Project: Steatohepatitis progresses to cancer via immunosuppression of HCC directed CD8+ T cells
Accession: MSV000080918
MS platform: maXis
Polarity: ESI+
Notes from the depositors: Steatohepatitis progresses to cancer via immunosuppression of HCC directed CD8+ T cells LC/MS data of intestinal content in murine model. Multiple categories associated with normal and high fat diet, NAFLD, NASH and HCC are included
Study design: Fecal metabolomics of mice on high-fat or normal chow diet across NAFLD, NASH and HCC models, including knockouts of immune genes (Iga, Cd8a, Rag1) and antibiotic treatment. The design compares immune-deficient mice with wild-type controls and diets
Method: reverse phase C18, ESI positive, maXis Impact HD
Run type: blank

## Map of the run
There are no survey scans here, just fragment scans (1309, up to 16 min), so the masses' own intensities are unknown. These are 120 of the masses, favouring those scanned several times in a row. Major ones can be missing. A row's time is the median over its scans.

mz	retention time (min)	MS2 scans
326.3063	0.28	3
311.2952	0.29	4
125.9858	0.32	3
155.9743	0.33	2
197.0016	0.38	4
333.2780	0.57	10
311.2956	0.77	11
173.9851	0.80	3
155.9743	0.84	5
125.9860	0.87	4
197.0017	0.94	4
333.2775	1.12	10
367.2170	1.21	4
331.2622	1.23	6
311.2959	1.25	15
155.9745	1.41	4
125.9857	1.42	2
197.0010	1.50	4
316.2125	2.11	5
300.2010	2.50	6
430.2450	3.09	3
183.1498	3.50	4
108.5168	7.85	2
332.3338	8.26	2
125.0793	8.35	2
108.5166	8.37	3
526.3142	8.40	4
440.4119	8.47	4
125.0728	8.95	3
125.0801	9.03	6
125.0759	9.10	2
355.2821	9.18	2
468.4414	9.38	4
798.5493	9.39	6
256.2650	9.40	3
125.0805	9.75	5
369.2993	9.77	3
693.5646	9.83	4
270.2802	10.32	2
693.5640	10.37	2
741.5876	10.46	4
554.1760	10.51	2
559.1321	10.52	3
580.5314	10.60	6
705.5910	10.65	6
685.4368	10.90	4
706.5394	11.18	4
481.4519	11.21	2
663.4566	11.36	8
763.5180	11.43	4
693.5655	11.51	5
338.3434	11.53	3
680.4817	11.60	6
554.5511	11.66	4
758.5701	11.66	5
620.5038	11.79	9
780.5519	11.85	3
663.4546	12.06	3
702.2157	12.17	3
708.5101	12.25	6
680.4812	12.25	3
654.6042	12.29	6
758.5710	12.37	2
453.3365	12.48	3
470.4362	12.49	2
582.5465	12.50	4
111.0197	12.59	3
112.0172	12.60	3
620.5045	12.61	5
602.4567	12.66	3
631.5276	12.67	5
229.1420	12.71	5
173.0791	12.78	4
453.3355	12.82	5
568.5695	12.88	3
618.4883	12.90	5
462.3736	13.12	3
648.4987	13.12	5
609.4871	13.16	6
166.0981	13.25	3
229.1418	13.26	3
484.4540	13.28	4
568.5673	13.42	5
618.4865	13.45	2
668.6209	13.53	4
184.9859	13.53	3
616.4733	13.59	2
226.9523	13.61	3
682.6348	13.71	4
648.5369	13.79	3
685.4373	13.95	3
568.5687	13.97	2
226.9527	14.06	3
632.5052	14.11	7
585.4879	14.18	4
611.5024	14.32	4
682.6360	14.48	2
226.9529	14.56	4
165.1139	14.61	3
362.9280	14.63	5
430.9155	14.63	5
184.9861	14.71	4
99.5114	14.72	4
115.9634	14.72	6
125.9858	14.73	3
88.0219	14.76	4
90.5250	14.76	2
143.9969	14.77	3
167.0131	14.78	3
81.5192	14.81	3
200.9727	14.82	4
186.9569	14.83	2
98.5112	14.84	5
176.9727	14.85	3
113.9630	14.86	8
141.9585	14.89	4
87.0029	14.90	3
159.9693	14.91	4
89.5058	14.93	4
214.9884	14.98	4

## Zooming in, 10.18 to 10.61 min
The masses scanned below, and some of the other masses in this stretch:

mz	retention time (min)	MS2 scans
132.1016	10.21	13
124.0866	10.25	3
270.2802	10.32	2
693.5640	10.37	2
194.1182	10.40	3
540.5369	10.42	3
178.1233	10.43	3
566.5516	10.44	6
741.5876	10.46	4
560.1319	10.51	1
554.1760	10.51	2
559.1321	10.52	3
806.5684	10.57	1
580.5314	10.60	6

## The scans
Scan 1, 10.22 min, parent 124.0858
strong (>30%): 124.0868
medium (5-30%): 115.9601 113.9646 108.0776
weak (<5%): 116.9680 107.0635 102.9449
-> Tentative composition C6H10N3+. A better scan would help confirm this.

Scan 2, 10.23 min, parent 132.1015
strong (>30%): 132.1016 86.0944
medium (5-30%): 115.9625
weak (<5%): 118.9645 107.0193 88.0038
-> Ion formula C6H14NO2+; adduct and structure open. A better scan would help confirm this.

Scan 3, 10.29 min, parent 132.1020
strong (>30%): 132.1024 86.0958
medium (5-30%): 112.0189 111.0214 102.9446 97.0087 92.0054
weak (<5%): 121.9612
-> Likely formula C6H13NO2 ([M+H]+, ion C6H14NO2+). Estimated probability 0.83. Class: Carboxylic acids and derivatives. A better scan would help confirm this.
Peak formulas, by exact mass: 132.1024 = precursor | 86.0958 = C5H12N+ (CH2O2 lost)
Candidates for C6H13NO2 [M+H]+, with the chance of each: Isoleucine, CCC(C)C(N)C(=O)O, p=27% | Leucine, CC(C)CC(N)C(=O)O, p=4% | other, p=69%

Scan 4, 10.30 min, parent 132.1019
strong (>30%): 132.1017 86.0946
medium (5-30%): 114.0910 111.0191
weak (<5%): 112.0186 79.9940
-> Ion formula C6H14NO2+; adduct and structure open. A better scan would help confirm this.

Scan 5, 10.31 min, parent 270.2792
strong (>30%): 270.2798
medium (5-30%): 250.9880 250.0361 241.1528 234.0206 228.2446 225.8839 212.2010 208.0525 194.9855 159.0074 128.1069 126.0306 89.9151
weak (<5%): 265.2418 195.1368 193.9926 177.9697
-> Tentative composition C17H36NO+. A better scan would help confirm this.

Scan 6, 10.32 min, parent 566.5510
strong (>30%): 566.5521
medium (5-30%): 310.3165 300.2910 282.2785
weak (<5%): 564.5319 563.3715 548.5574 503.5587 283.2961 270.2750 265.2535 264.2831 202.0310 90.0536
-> Likely formula C36H71NO3 ([M+H]+, ion C36H72NO3+). Estimated probability 0.70.
Peak formulas, by exact mass: 566.5521 = precursor | 300.2910 = C18H38NO2+ | 282.2785 = C18H36NO+ | 265.2535 = C18H33O+ | 90.0536 = C3H8NO2+

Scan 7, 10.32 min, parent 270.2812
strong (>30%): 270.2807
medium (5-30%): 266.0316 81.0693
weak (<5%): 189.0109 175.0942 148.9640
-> Tentative composition C17H36NO+. A better scan would help confirm this.

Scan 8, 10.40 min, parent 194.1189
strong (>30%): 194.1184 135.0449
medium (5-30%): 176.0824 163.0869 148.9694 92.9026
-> Ion formula C11H16NO2+; adduct and structure open. A better scan would help confirm this. Estimated probability 0.91.
Peak formulas, by exact mass: 194.1184 = precursor | 135.0449 = C8H7O2+ (C3H9N lost)

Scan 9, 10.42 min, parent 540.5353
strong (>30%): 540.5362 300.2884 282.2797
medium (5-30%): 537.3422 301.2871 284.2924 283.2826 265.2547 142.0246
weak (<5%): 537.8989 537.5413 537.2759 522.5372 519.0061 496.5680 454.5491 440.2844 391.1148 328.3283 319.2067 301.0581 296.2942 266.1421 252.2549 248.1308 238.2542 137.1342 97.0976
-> Tentative composition C34H70NO3+. Estimated probability 0.70.
Peak formulas, by exact mass: 540.5362 = precursor | 300.2884 = C18H38NO2+ | 296.2942 = C19H38NO+ | 284.2924 = C18H38NO+ | 282.2797 = C18H36NO+ | 265.2547 = C18H33O+ | 238.2542 = C16H32N+

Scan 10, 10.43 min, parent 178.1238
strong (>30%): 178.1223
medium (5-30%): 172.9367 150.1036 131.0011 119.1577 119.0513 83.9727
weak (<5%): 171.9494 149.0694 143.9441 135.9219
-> Ion formula C11H16NO+; adduct and structure open. A better scan would help confirm this.

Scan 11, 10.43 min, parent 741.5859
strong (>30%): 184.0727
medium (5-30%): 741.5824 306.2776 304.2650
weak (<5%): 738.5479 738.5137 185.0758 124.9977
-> Tentative composition C42H82N2O6P+. Estimated probability 0.57.
Peak formulas, by exact mass: 741.5824 = precursor | 306.2776 = C20H36NO+ | 304.2650 = C20H34NO+ | 184.0727 = C5H15NO4P+ | 124.9977 = C4HN2O3+

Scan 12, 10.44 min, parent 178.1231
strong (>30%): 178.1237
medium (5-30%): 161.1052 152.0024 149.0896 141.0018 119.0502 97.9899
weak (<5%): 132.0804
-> Ion formula C11H16NO+; adduct and structure open. A better scan would help confirm this.

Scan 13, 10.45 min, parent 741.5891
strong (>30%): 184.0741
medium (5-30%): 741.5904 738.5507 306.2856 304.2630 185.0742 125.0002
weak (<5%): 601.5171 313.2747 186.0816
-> Tentative composition C42H82N2O6P+. Estimated probability 0.74.
Peak formulas, by exact mass: 741.5904 = precursor | 304.2630 = C20H34NO+ | 125.0002 = C2H6O4P+

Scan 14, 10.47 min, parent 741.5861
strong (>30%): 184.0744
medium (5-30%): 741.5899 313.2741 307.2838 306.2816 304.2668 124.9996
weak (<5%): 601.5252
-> Tentative composition C42H82N2O6P+. Estimated probability 0.57.
Peak formulas, by exact mass: 741.5899 = precursor | 306.2816 = C20H36NO+

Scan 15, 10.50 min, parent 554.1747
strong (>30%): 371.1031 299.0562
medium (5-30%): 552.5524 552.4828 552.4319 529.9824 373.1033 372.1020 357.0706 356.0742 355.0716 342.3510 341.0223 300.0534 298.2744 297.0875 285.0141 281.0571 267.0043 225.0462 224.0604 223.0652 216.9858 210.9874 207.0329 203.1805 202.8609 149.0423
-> Likely siloxane background ion. A better scan would help confirm this. Estimated probability 0.91.

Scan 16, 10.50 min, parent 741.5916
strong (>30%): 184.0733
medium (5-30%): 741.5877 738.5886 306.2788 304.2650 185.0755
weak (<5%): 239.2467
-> Tentative composition C42H82N2O6P+. Estimated probability 0.57.
Peak formulas, by exact mass: 741.5877 = precursor | 306.2788 = C20H36NO+ | 304.2650 = C20H34NO+ | 239.2467 = C15H31N2+ | 184.0733 = C5H15NO4P+

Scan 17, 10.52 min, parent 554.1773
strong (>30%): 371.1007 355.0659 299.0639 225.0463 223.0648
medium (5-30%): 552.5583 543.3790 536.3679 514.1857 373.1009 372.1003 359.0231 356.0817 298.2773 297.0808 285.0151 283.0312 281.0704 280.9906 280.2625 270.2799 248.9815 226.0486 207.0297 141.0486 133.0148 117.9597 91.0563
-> Likely siloxane background ion. A better scan would help confirm this. Estimated probability 0.93.

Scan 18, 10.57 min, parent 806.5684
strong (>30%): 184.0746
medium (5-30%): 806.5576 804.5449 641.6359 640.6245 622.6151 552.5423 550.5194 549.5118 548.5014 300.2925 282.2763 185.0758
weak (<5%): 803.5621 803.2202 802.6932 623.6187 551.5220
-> Likely the lipid PC 38:6 (C46H80NO8P, [M+H]+). Estimated probability 0.74.
Peak formulas, by exact mass: 551.5220 = C39H67O+ | 550.5194 = C35H68NO3+ | 548.5014 = C35H66NO3+ | 300.2925 = C18H38NO2+ | 282.2763 = C18H36NO+

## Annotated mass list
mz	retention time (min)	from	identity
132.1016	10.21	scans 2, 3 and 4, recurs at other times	probably C6H13NO2 [M+H]+ (perhaps background, or a peak's tail)
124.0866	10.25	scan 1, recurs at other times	tentatively C6H10N3+ (perhaps background, or a peak's tail)
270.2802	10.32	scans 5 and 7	tentatively C17H36NO+
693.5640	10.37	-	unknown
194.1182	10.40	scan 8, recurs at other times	probably C11H16NO2+ (perhaps background, or a peak's tail)
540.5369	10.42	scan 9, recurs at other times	tentatively C34H70NO3+ (perhaps background, or a peak's tail)
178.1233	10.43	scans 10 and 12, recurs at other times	probably C11H16NO+ (perhaps background, or a peak's tail)
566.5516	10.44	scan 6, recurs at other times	probably C36H71NO3 [M+H]+ (perhaps background, or a peak's tail)
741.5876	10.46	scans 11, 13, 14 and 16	tentatively C42H82N2O6P+
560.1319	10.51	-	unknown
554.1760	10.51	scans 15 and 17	probably a siloxane background ion
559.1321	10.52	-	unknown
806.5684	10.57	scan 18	likely PC 38:6, C46H80NO8P [M+H]+
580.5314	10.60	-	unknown